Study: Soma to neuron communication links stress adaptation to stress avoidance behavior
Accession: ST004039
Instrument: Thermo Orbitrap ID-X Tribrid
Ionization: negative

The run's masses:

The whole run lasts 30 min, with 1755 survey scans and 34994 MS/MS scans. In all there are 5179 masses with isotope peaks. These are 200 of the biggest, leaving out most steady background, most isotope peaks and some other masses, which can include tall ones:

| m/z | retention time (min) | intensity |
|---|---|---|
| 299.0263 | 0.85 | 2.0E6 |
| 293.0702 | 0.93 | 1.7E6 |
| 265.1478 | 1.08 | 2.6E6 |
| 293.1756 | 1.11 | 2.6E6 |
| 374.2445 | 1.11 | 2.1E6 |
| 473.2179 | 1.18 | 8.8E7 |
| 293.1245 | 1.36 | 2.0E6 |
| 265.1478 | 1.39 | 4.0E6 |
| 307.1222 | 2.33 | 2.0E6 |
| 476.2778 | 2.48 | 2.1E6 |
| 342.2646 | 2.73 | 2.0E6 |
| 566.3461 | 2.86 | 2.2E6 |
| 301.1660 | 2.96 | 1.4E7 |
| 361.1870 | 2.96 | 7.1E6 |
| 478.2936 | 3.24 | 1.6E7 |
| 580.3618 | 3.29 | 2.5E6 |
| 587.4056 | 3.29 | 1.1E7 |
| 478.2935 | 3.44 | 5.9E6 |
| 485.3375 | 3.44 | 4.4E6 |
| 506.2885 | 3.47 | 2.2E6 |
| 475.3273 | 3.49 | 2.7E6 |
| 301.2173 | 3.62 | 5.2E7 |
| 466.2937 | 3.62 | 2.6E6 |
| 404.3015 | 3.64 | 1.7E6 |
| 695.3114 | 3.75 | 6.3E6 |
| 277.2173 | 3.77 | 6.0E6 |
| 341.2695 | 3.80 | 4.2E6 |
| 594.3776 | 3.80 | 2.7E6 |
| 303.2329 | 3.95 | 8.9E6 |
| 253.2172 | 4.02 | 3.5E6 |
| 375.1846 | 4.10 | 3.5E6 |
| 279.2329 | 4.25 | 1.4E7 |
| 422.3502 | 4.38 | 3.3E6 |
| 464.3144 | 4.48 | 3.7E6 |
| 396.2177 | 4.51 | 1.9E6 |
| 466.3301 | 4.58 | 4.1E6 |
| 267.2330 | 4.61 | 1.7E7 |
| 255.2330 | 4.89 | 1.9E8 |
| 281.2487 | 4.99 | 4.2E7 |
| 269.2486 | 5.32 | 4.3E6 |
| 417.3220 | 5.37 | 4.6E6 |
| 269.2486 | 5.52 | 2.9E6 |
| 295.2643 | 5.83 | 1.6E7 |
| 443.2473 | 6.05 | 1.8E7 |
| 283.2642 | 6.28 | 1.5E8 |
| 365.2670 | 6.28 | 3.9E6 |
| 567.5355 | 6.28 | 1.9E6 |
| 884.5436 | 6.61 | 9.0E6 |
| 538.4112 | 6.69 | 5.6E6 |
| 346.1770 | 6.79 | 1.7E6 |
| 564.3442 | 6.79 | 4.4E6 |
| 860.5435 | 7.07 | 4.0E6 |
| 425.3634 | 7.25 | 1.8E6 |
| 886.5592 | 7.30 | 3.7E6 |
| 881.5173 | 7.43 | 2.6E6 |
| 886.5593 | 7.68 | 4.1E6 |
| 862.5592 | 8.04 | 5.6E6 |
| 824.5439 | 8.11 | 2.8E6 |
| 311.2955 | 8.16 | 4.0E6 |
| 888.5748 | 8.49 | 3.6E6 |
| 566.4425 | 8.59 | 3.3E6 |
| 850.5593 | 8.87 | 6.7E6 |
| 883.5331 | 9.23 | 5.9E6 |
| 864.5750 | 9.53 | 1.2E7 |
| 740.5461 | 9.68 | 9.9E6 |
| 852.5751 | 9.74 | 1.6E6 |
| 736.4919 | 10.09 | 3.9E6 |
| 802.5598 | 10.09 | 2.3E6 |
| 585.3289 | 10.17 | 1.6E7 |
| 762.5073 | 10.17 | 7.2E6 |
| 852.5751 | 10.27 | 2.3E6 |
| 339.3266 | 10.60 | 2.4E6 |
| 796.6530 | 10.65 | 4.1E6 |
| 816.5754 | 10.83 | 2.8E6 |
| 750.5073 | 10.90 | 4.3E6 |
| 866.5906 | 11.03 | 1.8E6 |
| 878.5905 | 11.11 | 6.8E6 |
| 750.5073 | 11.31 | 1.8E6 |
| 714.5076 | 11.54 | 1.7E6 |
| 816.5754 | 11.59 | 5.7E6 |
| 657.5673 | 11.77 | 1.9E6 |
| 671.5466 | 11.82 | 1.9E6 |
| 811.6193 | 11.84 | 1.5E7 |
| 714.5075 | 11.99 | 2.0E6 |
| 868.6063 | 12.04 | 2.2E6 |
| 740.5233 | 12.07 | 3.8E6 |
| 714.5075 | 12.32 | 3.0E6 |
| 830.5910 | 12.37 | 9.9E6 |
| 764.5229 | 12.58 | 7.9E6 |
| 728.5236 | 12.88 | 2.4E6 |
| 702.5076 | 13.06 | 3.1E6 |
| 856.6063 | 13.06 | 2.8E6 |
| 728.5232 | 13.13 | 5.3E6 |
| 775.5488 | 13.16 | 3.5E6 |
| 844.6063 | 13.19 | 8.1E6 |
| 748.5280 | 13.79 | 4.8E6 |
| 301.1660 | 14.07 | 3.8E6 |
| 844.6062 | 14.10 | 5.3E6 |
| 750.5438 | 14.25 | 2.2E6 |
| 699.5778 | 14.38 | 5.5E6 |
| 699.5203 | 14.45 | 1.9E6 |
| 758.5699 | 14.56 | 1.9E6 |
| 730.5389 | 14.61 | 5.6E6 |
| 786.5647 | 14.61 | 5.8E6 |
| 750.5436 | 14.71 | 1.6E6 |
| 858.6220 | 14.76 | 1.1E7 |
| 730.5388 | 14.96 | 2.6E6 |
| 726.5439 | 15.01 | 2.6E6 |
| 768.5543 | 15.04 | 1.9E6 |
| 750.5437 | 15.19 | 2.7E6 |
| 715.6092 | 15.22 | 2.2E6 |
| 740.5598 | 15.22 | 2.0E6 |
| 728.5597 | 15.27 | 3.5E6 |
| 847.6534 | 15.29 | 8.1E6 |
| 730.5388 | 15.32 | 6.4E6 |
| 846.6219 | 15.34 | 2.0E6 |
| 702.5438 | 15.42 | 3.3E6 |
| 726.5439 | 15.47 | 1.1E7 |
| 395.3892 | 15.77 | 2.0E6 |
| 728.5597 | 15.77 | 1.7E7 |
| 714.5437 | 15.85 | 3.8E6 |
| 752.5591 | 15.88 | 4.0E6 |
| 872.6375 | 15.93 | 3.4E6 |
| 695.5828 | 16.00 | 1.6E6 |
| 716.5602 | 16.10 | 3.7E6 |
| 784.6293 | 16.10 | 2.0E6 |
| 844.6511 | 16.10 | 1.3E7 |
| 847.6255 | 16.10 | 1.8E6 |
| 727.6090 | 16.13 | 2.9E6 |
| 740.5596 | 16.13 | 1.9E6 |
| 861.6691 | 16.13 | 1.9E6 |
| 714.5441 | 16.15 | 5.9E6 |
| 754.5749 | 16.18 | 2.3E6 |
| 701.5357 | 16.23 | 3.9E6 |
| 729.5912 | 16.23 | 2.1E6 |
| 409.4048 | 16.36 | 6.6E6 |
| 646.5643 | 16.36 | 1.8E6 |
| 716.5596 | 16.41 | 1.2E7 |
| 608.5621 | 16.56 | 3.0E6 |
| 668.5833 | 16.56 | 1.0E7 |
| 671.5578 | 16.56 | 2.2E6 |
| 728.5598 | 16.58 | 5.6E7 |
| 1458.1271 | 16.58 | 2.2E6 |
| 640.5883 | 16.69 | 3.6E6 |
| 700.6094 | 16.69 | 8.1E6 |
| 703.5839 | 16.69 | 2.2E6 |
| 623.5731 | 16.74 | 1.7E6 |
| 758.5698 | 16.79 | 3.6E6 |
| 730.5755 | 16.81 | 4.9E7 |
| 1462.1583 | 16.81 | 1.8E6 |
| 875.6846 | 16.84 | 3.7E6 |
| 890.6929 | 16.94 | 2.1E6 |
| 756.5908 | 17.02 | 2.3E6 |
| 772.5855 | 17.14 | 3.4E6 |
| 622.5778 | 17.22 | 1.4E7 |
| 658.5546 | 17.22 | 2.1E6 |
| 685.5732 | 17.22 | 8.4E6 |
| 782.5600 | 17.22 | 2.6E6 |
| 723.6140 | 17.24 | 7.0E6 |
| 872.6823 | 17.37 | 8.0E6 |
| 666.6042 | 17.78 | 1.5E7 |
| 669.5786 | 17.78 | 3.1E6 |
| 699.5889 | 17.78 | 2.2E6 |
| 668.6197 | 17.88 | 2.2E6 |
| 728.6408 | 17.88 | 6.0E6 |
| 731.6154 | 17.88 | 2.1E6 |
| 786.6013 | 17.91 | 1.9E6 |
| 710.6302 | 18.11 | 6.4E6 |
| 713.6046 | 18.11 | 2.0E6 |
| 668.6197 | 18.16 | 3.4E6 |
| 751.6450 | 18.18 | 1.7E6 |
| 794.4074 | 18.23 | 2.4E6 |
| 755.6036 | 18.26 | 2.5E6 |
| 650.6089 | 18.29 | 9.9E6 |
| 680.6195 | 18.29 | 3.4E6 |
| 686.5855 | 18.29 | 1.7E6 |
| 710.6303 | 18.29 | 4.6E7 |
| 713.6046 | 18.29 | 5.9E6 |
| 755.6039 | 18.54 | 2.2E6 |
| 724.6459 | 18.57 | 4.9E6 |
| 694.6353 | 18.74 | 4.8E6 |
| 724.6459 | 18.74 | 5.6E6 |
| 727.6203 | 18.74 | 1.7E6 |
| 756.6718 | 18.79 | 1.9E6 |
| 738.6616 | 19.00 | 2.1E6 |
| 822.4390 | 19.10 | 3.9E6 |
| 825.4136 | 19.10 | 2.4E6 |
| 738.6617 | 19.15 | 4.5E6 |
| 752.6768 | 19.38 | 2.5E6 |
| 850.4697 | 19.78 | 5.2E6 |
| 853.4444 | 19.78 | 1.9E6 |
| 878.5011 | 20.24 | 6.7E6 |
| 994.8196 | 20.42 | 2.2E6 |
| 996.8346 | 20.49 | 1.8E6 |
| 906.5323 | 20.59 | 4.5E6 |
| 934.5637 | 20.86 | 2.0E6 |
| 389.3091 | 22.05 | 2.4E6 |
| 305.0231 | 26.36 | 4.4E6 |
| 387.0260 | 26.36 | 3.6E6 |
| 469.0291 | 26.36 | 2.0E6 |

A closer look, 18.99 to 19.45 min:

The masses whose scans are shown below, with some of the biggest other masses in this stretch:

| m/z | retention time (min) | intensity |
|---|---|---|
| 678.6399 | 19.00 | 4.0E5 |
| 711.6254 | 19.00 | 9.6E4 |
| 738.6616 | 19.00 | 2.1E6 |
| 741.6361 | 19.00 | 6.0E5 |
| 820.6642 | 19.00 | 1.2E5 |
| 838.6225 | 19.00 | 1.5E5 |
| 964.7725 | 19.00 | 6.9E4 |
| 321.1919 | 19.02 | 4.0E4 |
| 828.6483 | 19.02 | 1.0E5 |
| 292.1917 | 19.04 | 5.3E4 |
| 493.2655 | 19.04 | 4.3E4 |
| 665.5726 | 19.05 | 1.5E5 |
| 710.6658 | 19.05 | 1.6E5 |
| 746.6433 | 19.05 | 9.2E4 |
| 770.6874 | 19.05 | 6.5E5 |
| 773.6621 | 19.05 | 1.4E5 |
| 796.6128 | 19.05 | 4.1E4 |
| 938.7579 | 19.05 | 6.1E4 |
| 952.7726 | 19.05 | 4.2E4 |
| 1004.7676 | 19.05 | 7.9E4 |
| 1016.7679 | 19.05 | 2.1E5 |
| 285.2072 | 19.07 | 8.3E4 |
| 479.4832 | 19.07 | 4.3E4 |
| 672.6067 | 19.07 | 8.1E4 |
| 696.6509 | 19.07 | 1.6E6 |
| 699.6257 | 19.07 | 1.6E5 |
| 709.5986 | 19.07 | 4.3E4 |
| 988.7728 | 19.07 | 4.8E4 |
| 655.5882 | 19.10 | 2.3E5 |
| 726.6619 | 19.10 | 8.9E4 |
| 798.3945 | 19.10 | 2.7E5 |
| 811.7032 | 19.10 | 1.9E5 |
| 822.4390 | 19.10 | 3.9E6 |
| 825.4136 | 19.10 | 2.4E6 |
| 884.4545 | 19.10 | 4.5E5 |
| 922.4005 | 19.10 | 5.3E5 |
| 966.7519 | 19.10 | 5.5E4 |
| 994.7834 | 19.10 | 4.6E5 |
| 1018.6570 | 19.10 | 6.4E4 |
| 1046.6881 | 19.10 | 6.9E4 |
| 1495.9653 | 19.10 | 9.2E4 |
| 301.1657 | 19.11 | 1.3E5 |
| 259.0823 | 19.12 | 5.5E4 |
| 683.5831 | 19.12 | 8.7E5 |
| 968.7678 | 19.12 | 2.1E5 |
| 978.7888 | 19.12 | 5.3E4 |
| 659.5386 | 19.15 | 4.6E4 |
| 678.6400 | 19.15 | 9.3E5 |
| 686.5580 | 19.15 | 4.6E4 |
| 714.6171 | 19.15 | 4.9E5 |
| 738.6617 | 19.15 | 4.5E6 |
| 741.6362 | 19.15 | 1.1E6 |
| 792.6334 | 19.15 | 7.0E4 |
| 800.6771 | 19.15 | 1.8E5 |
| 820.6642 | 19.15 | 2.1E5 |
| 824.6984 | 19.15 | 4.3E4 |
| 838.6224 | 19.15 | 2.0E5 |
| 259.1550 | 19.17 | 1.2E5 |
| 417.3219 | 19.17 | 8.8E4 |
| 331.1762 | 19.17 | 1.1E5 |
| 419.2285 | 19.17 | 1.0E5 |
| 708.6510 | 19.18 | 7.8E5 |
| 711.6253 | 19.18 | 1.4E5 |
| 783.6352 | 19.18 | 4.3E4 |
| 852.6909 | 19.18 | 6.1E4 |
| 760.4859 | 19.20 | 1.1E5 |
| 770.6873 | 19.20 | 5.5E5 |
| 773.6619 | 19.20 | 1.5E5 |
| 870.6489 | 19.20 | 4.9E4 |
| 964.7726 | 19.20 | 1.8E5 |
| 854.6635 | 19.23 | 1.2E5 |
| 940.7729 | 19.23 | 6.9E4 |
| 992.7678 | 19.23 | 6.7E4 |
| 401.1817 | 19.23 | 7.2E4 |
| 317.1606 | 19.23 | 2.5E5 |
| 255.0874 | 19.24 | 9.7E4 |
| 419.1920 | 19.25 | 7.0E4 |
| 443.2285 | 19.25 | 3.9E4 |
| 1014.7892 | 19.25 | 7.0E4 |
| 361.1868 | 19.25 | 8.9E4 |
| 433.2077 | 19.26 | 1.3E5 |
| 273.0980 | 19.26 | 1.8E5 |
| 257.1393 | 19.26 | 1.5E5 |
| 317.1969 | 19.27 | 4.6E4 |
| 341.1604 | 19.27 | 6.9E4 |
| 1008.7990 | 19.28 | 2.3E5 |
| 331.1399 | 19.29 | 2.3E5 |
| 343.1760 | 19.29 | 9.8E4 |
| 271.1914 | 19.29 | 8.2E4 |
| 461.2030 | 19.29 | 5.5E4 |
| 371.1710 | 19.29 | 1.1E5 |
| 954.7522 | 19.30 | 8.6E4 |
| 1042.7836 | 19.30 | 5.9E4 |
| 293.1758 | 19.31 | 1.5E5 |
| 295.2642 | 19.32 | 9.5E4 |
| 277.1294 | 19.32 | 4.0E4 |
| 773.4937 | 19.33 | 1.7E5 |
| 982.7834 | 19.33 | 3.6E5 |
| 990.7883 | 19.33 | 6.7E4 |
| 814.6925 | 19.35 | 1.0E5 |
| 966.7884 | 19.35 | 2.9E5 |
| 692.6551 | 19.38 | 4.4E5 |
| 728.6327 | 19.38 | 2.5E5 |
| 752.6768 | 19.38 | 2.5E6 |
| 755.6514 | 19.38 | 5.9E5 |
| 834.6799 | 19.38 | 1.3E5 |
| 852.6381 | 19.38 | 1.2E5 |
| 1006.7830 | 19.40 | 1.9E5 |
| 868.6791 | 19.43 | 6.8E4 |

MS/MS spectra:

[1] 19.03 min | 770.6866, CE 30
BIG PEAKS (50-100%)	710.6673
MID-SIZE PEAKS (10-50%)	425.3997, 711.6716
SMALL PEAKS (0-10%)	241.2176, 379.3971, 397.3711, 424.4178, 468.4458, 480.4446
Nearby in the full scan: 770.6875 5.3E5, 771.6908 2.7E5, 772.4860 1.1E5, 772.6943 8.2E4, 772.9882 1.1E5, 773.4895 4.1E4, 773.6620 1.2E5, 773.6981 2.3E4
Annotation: Ion C46H92NO7-, likely [M+CH3COO]- of C44H89NO5; structure open. Likely class: Sphingolipids.
Peak formulas, by exact mass:
- 425.3997 C27H53O3-
- 710.6673 C44H88NO5- (C2H4O2 lost)

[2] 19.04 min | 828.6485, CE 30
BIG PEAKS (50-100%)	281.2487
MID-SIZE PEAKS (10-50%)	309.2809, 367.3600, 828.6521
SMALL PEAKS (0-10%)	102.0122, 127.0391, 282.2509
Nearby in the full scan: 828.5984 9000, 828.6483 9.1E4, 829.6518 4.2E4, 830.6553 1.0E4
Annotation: Ion C47H91NO8P-, likely [M-H]- of C47H92NO8P; structure open. Likely class: Glycerophospholipids.
Peak formulas, by exact mass:
- 127.0391 C6H7O3-
- 281.2487 C18H33O2-
- 309.2809 C20H37O2-
- 828.6521 C47H91NO8P- precursor

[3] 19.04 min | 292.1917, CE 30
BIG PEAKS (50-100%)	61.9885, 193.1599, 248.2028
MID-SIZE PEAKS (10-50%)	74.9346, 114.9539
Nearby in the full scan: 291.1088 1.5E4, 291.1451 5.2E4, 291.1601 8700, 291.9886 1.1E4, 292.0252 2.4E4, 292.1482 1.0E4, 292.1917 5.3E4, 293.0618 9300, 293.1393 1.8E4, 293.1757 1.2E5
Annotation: Composition C17H26NO3-; not identified further.
Peak formulas, by exact mass:
- 193.1599 C13H21O- (C4H5NO2 lost)
- 248.2028 C16H26NO- (CO2 lost)

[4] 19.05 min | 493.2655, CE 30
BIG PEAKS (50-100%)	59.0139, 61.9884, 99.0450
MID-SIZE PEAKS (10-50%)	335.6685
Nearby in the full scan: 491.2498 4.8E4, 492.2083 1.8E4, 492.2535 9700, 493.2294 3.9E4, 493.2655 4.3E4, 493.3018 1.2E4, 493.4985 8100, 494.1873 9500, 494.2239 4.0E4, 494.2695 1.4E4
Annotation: Ion formula probably C23H41O11-. Another ion of the same compound would help confirm this. The spectrum may be mixed.
Peak formulas, by exact mass:
- 59.0139 C2H3O2-
- 99.0450 C5H7O2-

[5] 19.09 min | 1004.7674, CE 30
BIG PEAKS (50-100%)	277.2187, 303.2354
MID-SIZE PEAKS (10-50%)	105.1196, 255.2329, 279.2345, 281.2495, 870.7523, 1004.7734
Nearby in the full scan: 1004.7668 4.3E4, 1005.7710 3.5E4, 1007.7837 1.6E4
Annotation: Ion formula probably C59H107NO9P-.
Ranked candidates for C59H108NO9P [M-H]-:
- CCC=CCC=CCC=CCCCCCCCC(=O)OCC(COP(=O)(O)OCCNC(=O)CCCCCCCCCCCCCCCCC)OC(=O)CCCCC=CCCCCCCCCCCC (13%)
- something else (87%)
Peak formulas, by exact mass:
- 255.2329 C16H31O2-
- 281.2495 C18H33O2-
- 1004.7734 C59H107NO9P- precursor

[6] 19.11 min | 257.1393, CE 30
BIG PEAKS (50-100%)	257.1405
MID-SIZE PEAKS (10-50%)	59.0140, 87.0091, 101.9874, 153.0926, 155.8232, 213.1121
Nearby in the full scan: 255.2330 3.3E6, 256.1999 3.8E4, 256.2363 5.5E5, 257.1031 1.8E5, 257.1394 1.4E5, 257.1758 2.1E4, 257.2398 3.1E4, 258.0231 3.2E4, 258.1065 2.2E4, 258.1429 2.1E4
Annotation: Composition C13H21O5-; not identified further.
Peak formulas, by exact mass:
- 59.0140 C2H3O2- (C11H18O3 lost)
- 87.0091 C3H3O3- (C10H18O2 lost)
- 153.0926 C9H13O2- (C4H8O3 lost)
- 257.1405 C13H21O5- precursor

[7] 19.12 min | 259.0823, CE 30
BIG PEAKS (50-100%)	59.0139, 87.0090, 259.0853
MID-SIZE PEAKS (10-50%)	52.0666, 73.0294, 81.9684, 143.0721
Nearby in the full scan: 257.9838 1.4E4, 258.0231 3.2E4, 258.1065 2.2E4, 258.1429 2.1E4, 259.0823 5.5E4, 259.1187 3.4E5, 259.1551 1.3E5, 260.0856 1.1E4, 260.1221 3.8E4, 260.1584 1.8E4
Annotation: Composition C11H15O7-; not identified further.
Peak formulas, by exact mass:
- 59.0139 C2H3O2-
- 73.0294 C3H5O2- (C8H10O5 lost)
- 87.0090 C3H3O3- (C8H12O4 lost)
- 143.0721 C7H11O3- (C4H4O4 lost)
- 259.0853 C11H15O7- precursor

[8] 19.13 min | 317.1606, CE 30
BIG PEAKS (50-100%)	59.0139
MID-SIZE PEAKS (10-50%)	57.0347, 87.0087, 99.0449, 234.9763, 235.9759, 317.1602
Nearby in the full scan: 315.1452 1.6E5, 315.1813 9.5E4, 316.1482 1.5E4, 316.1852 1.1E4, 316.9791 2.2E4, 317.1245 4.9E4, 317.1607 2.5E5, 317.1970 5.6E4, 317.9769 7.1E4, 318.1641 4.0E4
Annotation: Composition C15H25O7-; not identified further.
Peak formulas, by exact mass:
- 57.0347 C3H5O-
- 59.0139 C2H3O2-
- 87.0087 C3H3O3-
- 99.0449 C5H7O2-
- 317.1602 C15H25O7- precursor

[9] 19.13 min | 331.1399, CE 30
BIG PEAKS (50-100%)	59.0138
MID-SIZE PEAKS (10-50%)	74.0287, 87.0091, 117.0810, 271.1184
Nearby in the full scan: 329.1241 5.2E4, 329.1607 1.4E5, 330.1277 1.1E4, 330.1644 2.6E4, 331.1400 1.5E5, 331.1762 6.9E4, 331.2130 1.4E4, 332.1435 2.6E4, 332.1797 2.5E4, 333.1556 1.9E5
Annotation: Composition C15H23O8-; not identified further.
Peak formulas, by exact mass:
- 59.0138 C2H3O2-
- 87.0091 C3H3O3-
- 271.1184 C13H19O6- (C2H4O2 lost)

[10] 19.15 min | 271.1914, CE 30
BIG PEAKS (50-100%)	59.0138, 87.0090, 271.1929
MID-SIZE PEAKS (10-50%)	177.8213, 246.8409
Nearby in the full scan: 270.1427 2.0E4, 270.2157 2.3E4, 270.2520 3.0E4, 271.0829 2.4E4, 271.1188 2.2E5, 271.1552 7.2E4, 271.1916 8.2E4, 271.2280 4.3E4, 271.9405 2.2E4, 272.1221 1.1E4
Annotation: Composition C15H27O4-; not identified further.
Peak formulas, by exact mass:
- 59.0138 C2H3O2-
- 87.0090 C3H3O3- (C12H24O lost)
- 271.1929 C15H27O4- precursor

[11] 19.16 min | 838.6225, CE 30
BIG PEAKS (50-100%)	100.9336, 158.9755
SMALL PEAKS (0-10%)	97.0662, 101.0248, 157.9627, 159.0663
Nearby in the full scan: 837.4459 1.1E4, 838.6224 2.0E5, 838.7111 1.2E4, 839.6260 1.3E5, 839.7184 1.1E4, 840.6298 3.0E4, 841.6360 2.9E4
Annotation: Unassigned.

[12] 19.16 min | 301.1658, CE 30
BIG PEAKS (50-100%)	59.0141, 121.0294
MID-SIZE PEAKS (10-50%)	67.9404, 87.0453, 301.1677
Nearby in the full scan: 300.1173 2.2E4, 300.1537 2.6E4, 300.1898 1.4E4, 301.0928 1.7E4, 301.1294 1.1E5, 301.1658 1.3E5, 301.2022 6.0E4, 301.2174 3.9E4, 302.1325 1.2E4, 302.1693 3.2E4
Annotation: Composition C15H25O6-; not identified further.
Peak formulas, by exact mass:
- 59.0141 C2H3O2-
- 87.0453 C4H7O2-
- 121.0294 C7H5O2-
- 301.1677 C15H25O6- precursor

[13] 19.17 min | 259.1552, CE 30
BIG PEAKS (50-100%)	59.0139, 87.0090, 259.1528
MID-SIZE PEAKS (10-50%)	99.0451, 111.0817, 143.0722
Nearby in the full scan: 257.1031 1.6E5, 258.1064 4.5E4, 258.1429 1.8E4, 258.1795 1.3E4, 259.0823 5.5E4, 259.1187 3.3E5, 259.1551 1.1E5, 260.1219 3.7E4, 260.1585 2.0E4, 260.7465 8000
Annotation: Composition C13H23O5-; not identified further.
Peak formulas, by exact mass:
- 59.0139 C2H3O2-
- 87.0090 C3H3O3- (C10H20O2 lost)
- 99.0451 C5H7O2- (C8H16O3 lost)
- 111.0817 C7H11O- (C6H12O4 lost)
- 143.0722 C7H11O3- (C6H12O2 lost)
- 259.1528 C13H23O5- precursor

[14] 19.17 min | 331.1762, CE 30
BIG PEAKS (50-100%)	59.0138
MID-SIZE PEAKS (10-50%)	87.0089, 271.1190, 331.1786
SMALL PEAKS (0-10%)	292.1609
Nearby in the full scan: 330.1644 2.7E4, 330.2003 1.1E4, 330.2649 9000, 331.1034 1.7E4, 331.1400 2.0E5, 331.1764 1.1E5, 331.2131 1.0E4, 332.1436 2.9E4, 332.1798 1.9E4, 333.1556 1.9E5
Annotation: Composition C16H27O7-; not identified further.
Peak formulas, by exact mass:
- 59.0138 C2H3O2-
- 87.0089 C3H3O3-
- 271.1190 C13H19O6- (C3H8O lost)
- 331.1786 C16H27O7- precursor

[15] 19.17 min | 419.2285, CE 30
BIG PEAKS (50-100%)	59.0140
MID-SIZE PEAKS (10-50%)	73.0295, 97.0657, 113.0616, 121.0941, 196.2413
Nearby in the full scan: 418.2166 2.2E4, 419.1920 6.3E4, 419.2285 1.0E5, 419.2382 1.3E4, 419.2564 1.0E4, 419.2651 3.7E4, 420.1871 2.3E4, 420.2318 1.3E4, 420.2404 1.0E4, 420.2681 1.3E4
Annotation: Composition C20H35O9-; not identified further.
Peak formulas, by exact mass:
- 59.0140 C2H3O2-
- 73.0295 C3H5O2-
- 97.0657 C6H9O-
- 113.0616 C6H9O2-

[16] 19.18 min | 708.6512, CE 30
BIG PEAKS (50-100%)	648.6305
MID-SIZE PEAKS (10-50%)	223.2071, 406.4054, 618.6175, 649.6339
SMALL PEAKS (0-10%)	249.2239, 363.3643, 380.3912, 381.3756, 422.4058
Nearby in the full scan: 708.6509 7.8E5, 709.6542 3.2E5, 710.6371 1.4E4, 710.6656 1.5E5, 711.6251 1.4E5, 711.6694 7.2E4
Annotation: Ion C44H86NO5-, likely [M+CH3COO]- of C42H83NO3; structure open. Likely class: Sphingolipids.
Peak formulas, by exact mass:
- 223.2071 C15H27O-
- 363.3643 C25H47O-
- 406.4054 C27H52NO-
- 648.6305 C42H82NO3- (C2H4O2 lost)

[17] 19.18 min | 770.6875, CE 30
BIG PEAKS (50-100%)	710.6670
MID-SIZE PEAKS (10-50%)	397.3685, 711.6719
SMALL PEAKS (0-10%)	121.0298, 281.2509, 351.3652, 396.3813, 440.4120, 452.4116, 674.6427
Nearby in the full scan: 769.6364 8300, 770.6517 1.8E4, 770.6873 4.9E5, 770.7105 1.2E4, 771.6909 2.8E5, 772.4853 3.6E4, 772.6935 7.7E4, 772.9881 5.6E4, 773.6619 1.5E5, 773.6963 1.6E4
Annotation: Ion C46H92NO7-, likely [M+CH3COO]- of C44H89NO5; structure open. Likely class: Sphingolipids.
Peak formulas, by exact mass:
- 121.0298 C7H5O2-
- 397.3685 C25H49O3-
- 440.4120 C27H54NO3-
- 452.4116 C28H54NO3-
- 710.6670 C44H88NO5- (C2H4O2 lost)

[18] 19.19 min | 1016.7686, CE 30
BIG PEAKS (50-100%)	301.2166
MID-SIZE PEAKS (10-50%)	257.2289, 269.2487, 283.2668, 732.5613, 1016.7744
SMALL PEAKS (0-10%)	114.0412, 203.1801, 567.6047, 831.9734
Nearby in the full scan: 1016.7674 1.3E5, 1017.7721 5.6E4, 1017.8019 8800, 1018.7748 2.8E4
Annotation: Ion C60H107NO9P-, likely [M-H]- of C60H108NO9P; structure open. Likely class: Glycerophospholipids.
Ranked candidates for C60H108NO9P [M-H]-:
- CCC=CCC=CCC=CCC=CCC=CCCCC(=O)OC(COC(=O)CCCCCCCCCCCCCCCC)COP(=O)(O)OCCNC(=O)CCCCCCCCCCCCCCCCC (50%)
- CCC=CCC=CCC=CCC=CCC=CCCCC(=O)OCC(COP(=O)(O)OCCNC(=O)CCCCCCCCCCCCCCCCC)OC(=O)CCCCCCCCCCCCCCCC (15%)
- something else (35%)
Peak formulas, by exact mass:
- 203.1801 C15H23-
- 269.2487 C17H33O2-
- 301.2166 C20H29O2-
- 1016.7744 C60H107NO9P- precursor

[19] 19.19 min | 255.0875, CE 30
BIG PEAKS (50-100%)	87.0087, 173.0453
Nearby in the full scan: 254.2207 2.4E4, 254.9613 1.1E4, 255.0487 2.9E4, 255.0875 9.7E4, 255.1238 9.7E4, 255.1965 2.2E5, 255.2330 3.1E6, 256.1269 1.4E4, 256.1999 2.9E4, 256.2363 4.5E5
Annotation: Composition C12H15O6-; not identified further.
Peak formulas, by exact mass:
- 87.0087 C3H3O3- (C9H12O3 lost)
- 173.0453 C7H9O5- (C5H6O lost)

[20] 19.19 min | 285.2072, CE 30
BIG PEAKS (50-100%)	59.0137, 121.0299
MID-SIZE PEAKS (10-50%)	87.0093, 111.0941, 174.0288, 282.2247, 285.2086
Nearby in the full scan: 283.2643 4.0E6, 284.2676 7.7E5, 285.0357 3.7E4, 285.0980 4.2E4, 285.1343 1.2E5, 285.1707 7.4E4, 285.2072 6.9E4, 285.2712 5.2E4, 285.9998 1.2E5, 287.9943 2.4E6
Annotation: Composition C16H29O4-; not identified further.
Peak formulas, by exact mass:
- 59.0137 C2H3O2-
- 87.0093 C3H3O3- (C13H26O lost)
- 121.0299 C7H5O2-
- 285.2086 C16H29O4- precursor

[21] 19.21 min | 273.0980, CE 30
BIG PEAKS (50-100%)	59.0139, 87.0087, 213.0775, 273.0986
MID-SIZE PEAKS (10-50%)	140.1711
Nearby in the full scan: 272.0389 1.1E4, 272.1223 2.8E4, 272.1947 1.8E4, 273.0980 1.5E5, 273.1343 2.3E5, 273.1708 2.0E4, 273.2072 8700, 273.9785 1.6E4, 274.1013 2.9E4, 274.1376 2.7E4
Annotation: Composition C12H17O7-; not identified further.
Peak formulas, by exact mass:
- 59.0139 C2H3O2-
- 87.0087 C3H3O3- (C9H14O4 lost)
- 213.0775 C10H13O5- (C2H4O2 lost)
- 273.0986 C12H17O7- precursor

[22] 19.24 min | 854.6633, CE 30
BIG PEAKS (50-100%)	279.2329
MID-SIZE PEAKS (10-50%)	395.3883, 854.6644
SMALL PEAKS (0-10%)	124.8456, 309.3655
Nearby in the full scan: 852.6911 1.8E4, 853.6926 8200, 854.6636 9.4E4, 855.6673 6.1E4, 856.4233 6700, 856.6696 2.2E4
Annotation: Probably PE 44:2, C49H94NO8P, as [M-H]-.
Peak formulas, by exact mass:
- 279.2329 C18H31O2-
- 854.6644 C49H93NO8P- precursor

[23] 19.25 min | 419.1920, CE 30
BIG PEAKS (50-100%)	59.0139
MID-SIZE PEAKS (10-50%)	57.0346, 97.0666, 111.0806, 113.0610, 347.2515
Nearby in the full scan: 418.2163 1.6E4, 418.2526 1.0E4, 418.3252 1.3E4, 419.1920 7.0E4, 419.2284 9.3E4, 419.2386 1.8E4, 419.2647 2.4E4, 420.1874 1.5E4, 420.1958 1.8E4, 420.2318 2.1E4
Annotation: Ion formula probably C19H31O10-. This scan alone may not settle the call. The spectrum may be mixed.
Peak formulas, by exact mass:
- 57.0346 C3H5O-
- 59.0139 C2H3O2-
- 97.0666 C6H9O-
- 113.0610 C6H9O2-

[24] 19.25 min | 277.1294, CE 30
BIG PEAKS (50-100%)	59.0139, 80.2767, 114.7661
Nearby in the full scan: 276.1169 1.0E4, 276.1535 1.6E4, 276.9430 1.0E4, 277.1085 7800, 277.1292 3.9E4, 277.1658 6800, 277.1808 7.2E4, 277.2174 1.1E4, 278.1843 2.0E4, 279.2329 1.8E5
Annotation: Composition C12H21O7-; not identified further. Another ion of the same compound would help confirm this. The spectrum may be mixed.

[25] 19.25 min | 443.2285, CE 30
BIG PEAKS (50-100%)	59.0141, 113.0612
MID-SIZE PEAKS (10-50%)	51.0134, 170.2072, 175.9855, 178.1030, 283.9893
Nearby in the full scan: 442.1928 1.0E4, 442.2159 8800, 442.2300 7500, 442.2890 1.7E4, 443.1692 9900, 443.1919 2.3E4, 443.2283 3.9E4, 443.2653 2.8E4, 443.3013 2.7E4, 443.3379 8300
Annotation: Composition C22H35O9-; not identified further. Another ion of the same compound would help confirm this. Much of the strong signal is not assigned to this ion. The spectrum may be mixed.

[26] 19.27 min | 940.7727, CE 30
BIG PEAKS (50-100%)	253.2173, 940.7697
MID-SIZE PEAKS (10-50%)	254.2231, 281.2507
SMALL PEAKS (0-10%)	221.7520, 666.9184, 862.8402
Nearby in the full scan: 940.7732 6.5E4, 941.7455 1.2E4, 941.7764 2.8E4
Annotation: A weak lead: PE 50:1, C55H108NO8P, [M-H]-.
Peak formulas, by exact mass:
- 253.2173 C16H29O2-
- 940.7697 C55H107NO8P- precursor

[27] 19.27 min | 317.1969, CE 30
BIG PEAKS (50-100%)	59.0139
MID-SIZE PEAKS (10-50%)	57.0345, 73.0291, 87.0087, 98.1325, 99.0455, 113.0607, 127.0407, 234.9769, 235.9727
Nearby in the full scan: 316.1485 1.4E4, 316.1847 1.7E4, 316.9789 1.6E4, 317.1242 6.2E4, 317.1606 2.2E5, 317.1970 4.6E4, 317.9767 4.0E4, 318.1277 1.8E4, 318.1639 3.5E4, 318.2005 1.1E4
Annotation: Ion formula probably C16H29O6-. The spectrum may be mixed.
Peak formulas, by exact mass:
- 57.0345 C3H5O-
- 59.0139 C2H3O2-
- 73.0291 C3H5O2-
- 87.0087 C3H3O3-
- 99.0455 C5H7O2-
- 113.0607 C6H9O2-
- 127.0407 C6H7O3- (C10H22O3 lost)

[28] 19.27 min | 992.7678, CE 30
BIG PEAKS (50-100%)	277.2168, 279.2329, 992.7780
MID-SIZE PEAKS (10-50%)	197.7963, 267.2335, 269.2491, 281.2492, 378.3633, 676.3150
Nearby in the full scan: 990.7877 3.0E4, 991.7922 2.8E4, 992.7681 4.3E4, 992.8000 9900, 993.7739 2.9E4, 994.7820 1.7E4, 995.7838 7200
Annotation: Ion C58H107NO9P-, likely [M-H]- of C58H108NO9P; structure open. This scan alone may not settle the call.
Ranked candidates for C58H108NO9P [M-H]-:
- CCCCCC=CCC=CCC=CCCCCCCC(=O)OC(COC(=O)CCCCCCCCCCCCCCCC)COP(=O)(O)OCCNC(=O)CCCCCCCCCCCCCCC (10%)
- CCC=CCC=CCC=CCCCCCCCC(=O)NCCOP(=O)(O)OCC(COC(=O)CCCCCCCCCCCCCCCC)OC(=O)CCCCCCCCCCCCCCCCC (6%)
- CCCCCC=CCC=CCC=CCCCCCCC(=O)OCC(COP(=O)(O)OCCNC(=O)CCCCCCCCCCCCCCC)OC(=O)CCCCCCCCCCCCCCCC (5%)
- something else (79%)
Peak formulas, by exact mass:
- 267.2335 C17H31O2-
- 269.2491 C17H33O2-
- 277.2168 C18H29O2-
- 279.2329 C18H31O2-
- 281.2492 C18H33O2-
- 992.7780 C58H107NO9P- precursor

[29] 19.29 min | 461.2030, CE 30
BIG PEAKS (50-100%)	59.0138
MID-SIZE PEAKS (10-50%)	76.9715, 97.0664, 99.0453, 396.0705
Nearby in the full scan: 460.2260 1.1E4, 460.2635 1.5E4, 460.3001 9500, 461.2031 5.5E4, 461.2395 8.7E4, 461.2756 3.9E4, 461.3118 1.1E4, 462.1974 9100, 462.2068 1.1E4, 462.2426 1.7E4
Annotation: Ion formula probably C21H33O11-. This scan alone may not settle the call. The spectrum may be mixed.
Peak formulas, by exact mass:
- 59.0138 C2H3O2-
- 97.0664 C6H9O-
- 99.0453 C5H7O2-

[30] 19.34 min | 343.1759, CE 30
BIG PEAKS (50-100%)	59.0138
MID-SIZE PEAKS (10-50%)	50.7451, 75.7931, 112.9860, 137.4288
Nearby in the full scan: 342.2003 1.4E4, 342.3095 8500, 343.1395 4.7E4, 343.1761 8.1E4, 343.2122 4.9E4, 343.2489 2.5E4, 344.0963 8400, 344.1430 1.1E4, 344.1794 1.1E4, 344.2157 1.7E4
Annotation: Composition C17H27O7-; not identified further. This scan alone may not settle the call. Much of the strong signal is not assigned to this ion. The spectrum may be mixed.

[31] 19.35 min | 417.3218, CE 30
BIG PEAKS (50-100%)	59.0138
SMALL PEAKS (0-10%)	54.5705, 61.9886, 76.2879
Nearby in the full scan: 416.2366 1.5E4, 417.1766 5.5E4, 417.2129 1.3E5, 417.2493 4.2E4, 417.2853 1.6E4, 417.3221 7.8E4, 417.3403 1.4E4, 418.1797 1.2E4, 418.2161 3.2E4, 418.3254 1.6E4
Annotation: Ion formula probably C23H45O6-. The spectrum may be mixed.
Peak formulas, by exact mass:
- 59.0138 C2H3O2-

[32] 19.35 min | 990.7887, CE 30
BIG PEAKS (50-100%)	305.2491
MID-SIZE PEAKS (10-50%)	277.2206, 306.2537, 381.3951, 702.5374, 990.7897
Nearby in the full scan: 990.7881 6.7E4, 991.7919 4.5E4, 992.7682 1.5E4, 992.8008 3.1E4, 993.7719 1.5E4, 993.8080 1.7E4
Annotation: Ion C59H109NO8P-, likely [M-H]- of C59H110NO8P; structure open. Likely class: Glycerophospholipids.
Ranked candidates for C59H110NO8P [M-H]-:
- CCC=CCC=CCC=CCCCCCCCCCC(=O)OC(COC=CCCCCCCCCCCCCCCCCCCCCCCCC)COP(=O)(O)OCCNC(=O)CCCCCCC (7%)
- CCC=CCC=CCC=CCCCCCCCCCC(=O)OC(COC=CCCCCCCCCCCCCCCCCCCCCCC)COP(=O)(O)OCCNC(=O)CCCCCCCCC (6%)
- CCC=CCC=CCC=CCCCCCCCCCC(=O)OC(COC=CCCCCCCCCCCCCCCCCCC)COP(=O)(O)OCCNC(=O)CCCCCCCCCCCCC (6%)
- CCC=CCC=CCC=CCCCCCCCCCC(=O)OC(COC=CCCCCCCCCCCCCCCCCCCCC)COP(=O)(O)OCCNC(=O)CCCCCCCCCCC (6%)
- CCC=CCC=CCC=CCCCCCCCCCC(=O)OC(COC=CCCCCCCCCCCCCCCCCCCCCCCCCCC)COP(=O)(O)OCCNC(=O)CCCCC (6%)
- something else (69%)
Peak formulas, by exact mass:
- 305.2491 C20H33O2-
- 702.5374 C43H75O5P-•
- 990.7897 C59H109NO8P- precursor

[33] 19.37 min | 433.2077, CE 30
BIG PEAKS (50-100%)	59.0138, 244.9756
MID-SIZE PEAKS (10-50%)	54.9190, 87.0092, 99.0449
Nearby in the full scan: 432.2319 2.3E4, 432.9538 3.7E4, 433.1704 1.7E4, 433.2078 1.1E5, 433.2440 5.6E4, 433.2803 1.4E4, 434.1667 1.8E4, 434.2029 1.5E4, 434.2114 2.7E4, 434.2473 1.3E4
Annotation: Ion formula probably C20H33O10-. This scan alone may not settle the call. The spectrum may be mixed.
Peak formulas, by exact mass:
- 59.0138 C2H3O2-
- 87.0092 C3H3O3-
- 99.0449 C5H7O2-

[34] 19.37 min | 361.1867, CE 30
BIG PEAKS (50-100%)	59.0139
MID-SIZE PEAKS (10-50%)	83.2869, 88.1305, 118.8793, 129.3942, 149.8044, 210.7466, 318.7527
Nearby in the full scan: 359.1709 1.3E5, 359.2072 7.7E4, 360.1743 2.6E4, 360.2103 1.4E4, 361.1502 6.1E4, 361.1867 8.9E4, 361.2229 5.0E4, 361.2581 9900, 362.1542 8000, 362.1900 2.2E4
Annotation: Ion formula probably C17H29O8-. Much of the strong signal is not assigned to this ion. The spectrum may be mixed.

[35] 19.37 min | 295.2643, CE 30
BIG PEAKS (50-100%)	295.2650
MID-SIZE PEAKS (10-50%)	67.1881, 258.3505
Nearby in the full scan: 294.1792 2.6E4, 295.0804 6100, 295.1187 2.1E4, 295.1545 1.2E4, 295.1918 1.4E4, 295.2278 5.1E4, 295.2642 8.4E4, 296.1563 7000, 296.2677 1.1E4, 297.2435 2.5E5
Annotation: Composition C19H35O2-; not identified further. May be an in-source fragment. The spectrum may be mixed.

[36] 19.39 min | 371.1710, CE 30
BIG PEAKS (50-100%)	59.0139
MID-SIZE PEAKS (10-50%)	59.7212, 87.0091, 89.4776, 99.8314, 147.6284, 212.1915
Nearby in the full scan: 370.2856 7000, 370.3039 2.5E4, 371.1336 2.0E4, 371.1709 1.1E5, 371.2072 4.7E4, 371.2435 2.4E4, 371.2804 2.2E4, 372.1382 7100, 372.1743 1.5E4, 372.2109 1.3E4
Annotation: Ion formula probably C18H27O8-. The spectrum may be mixed.
Peak formulas, by exact mass:
- 59.0139 C2H3O2-
- 87.0091 C3H3O3-

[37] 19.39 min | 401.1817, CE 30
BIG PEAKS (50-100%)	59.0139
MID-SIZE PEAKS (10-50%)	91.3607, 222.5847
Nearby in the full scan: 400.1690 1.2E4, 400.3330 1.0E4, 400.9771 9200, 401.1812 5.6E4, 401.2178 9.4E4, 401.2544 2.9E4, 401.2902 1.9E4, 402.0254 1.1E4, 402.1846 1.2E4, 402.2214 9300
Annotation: Ion formula probably C19H29O9-. This scan alone may not settle the call. The spectrum may be mixed.
Peak formulas, by exact mass:
- 59.0139 C2H3O2-

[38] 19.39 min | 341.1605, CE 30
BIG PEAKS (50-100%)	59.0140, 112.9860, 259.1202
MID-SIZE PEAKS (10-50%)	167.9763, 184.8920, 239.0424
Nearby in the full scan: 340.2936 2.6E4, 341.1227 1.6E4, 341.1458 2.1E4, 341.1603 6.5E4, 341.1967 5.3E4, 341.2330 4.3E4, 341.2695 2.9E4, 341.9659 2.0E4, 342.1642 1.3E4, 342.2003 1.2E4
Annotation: Ion formula probably C17H25O7-. This scan alone may not settle the call. The spectrum may be mixed.

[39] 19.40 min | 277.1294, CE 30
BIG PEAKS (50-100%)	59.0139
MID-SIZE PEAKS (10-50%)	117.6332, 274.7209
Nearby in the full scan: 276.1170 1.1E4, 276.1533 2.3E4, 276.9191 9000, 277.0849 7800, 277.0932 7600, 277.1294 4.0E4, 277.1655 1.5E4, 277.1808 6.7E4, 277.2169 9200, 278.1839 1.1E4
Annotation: Composition C12H21O7-; not identified further. Another ion of the same compound would help confirm this. The spectrum may be mixed.
Peak formulas, by exact mass:
- 59.0139 C2H3O2-

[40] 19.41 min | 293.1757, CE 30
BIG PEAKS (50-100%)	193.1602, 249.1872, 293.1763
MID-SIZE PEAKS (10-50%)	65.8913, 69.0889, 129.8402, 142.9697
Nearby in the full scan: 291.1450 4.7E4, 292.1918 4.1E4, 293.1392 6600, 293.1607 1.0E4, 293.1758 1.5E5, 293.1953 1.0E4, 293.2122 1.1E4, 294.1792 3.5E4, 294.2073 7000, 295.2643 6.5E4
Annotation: Ion C17H25O4-, likely [M-H]- of C17H26O4; structure open.

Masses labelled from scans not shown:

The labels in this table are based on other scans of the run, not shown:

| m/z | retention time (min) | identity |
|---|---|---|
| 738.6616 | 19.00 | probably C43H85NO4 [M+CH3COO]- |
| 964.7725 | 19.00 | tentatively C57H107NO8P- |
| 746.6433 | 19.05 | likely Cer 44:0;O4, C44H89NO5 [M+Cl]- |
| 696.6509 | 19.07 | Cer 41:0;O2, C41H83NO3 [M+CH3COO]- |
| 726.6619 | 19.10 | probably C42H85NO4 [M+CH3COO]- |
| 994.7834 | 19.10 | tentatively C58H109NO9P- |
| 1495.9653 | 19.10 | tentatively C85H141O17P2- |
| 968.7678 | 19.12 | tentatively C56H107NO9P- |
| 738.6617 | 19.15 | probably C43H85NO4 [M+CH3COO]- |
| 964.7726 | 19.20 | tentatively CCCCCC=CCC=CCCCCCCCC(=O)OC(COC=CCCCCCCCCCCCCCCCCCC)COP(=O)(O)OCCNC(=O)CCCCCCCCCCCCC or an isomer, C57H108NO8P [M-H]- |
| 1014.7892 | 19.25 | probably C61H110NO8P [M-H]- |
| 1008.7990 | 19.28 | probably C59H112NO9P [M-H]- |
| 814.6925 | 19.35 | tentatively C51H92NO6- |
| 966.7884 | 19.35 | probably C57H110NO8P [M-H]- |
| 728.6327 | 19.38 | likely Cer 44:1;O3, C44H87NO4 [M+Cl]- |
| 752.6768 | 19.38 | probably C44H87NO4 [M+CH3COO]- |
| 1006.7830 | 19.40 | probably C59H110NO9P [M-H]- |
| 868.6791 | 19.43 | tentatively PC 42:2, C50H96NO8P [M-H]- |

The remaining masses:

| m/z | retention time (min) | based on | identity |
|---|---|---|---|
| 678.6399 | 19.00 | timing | probably [M-H]- of the molecule that gives 738.6616 (C43H85NO4) |
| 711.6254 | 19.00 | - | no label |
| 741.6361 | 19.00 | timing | probably [M+NO3]- of the molecule that gives 738.6616 (C43H85NO4) |
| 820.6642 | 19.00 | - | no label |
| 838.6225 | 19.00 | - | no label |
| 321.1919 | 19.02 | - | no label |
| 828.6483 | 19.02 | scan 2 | probably C47H92NO8P [M-H]- |
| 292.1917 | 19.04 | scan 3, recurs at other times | C17H26NO3- (perhaps background, or a peak's tail) |
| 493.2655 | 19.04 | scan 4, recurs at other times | tentatively C23H41O11- (the spectrum may be mixed) (perhaps background, or a peak's tail) |
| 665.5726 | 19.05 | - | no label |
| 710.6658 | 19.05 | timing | probably [M-H]- of the molecule that gives 746.6433 (likely Cer 44:0;O4) |
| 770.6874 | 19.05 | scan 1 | probably C44H89NO5 [M+CH3COO]- |
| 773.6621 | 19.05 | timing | probably [M+NO3]- of the molecule that gives 746.6433 (likely Cer 44:0;O4) |
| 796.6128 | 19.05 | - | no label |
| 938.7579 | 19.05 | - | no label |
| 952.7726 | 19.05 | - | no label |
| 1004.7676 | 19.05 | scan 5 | tentatively C59H107NO9P- |
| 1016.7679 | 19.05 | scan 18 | probably C60H108NO9P [M-H]- |
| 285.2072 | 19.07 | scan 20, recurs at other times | C16H29O4- (perhaps background, or a peak's tail) |
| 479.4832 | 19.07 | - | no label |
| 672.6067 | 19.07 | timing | probably [M+Cl]- of the molecule that gives 696.6509 (Cer 41:0;O2) |
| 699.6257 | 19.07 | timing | probably [M+NO3]- of the molecule that gives 696.6509 (Cer 41:0;O2) |
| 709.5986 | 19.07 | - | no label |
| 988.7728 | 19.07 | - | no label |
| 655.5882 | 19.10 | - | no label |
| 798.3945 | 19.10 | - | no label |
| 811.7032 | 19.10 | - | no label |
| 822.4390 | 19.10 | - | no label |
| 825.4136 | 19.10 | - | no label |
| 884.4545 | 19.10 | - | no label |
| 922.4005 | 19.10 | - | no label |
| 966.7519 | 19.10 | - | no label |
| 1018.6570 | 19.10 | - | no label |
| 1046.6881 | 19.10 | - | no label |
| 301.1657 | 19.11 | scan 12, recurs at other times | C15H25O6- (perhaps background, or a peak's tail) |
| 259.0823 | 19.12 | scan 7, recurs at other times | C11H15O7- (perhaps background, or a peak's tail) |
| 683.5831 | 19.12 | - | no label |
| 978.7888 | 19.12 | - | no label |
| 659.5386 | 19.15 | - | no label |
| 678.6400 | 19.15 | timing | probably [M-H]- of the molecule that gives 738.6617 (C43H85NO4) |
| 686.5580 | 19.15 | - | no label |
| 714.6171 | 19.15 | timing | probably [M+Cl]- of the molecule that gives 738.6617 (C43H85NO4) |
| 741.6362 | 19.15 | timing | probably [M+NO3]- of the molecule that gives 738.6617 (C43H85NO4) |
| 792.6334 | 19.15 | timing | probably [M+CF3COO]- of the molecule that gives 738.6617 (C43H85NO4) |
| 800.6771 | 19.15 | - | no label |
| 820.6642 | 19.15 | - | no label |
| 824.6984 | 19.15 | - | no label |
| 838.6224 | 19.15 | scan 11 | no label |
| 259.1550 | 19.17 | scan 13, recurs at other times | C13H23O5- (perhaps background, or a peak's tail) |
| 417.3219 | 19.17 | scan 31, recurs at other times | tentatively C23H45O6- (the spectrum may be mixed) (perhaps background, or a peak's tail) |
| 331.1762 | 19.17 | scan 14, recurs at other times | C16H27O7- (perhaps background, or a peak's tail) |
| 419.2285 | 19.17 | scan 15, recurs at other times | C20H35O9- (perhaps background, or a peak's tail) |
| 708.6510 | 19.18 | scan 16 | probably C42H83NO3 [M+CH3COO]- |
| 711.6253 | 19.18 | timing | probably [M+NO3]- of the molecule that gives 708.6510 (C42H83NO3) |
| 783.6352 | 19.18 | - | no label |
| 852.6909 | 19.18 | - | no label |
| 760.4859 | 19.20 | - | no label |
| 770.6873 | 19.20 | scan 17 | probably C44H89NO5 [M+CH3COO]- |
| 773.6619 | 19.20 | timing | probably [M+NO3]- of the molecule that gives 770.6873 (C44H89NO5) |
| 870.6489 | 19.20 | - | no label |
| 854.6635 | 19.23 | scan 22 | likely PE 44:2, C49H94NO8P [M-H]- |
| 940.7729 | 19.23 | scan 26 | tentatively PE 50:1, C55H108NO8P [M-H]- |
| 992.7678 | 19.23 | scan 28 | probably C58H108NO9P [M-H]- |
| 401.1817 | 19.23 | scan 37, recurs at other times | tentatively C19H29O9- (the spectrum may be mixed) (perhaps background, or a peak's tail) |
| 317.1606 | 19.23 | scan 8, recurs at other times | C15H25O7- (perhaps background, or a peak's tail) |
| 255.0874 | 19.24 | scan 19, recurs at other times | C12H15O6- (perhaps background, or a peak's tail) |
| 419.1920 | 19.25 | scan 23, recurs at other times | tentatively C19H31O10- (the spectrum may be mixed) (perhaps background, or a peak's tail) |
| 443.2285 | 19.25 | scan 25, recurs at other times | probably C22H35O9- (the spectrum may be mixed) (perhaps background, or a peak's tail) |
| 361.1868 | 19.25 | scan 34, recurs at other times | tentatively C17H29O8- (the spectrum may be mixed) (perhaps background, or a peak's tail) |
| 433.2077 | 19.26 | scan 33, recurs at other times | tentatively C20H33O10- (the spectrum may be mixed) (perhaps background, or a peak's tail) |
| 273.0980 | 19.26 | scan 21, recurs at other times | C12H17O7- (perhaps background, or a peak's tail) |
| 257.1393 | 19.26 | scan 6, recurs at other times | C13H21O5- (perhaps background, or a peak's tail) |
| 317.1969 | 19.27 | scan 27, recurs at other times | tentatively C16H29O6- (the spectrum may be mixed) (perhaps background, or a peak's tail) |
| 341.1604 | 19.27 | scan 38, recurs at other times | tentatively C17H25O7- (the spectrum may be mixed) (perhaps background, or a peak's tail) |
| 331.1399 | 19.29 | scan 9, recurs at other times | C15H23O8- (perhaps background, or a peak's tail) |
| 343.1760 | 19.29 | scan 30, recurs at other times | probably C17H27O7- (the spectrum may be mixed) (perhaps background, or a peak's tail) |
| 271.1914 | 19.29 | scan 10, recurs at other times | C15H27O4- (perhaps background, or a peak's tail) |
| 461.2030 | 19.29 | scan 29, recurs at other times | tentatively C21H33O11- (the spectrum may be mixed) (perhaps background, or a peak's tail) |
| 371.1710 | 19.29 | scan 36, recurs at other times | tentatively C18H27O8- (the spectrum may be mixed) (perhaps background, or a peak's tail) |
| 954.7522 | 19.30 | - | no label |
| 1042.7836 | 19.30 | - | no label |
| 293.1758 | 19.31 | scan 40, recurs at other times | probably C17H26O4 [M-H]- (perhaps background, or a peak's tail) |
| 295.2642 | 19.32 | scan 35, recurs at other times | probably C19H35O2- (the spectrum may be mixed) (perhaps background, or a peak's tail) |
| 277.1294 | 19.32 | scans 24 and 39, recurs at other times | probably C12H21O7- (the spectrum may be mixed) (perhaps background, or a peak's tail) |
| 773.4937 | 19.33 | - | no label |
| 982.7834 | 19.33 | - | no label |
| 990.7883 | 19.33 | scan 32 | probably C59H110NO8P [M-H]- |
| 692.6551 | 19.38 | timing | probably [M-H]- of the molecule that gives 728.6327 (likely Cer 44:1;O3) |
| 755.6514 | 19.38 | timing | probably [M+NO3]- of the molecule that gives 728.6327 (likely Cer 44:1;O3) |
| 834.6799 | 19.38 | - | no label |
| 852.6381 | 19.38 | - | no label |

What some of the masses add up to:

- At 19.00 min, 3 masses probably come from one molecule, C43H85NO4: 738.6616 [M+CH3COO]-, 678.6399 [M-H]- and 741.6361 [M+NO3]-.
- At 19.05 min, 3 masses probably come from one molecule, likely Cer 44:0;O4 (C44H89NO5): 746.6433 [M+Cl]-, 710.6658 [M-H]- and 773.6621 [M+NO3]-.
- At 19.07 min, 3 masses probably come from one molecule, Cer 41:0;O2 (C41H83NO3): 696.6509 [M+CH3COO]-, 672.6067 [M+Cl]- and 699.6257 [M+NO3]-.
- At 19.15 min, 5 masses probably come from one molecule, C43H85NO4: 738.6617 [M+CH3COO]-, 678.6400 [M-H]-, 714.6171 [M+Cl]-, 741.6362 [M+NO3]- and 792.6334 [M+CF3COO]-.
- At 19.18 min, 2 masses probably come from one molecule, C42H83NO3: 708.6510 [M+CH3COO]- and 711.6253 [M+NO3]-.
- At 19.20 min, 2 masses probably come from one molecule, C44H89NO5: 770.6873 [M+CH3COO]- and 773.6619 [M+NO3]-.
- At 19.38 min, 3 masses probably come from one molecule, likely Cer 44:1;O3 (C44H87NO4): 728.6327 [M+Cl]-, 692.6551 [M-H]- and 755.6514 [M+NO3]-.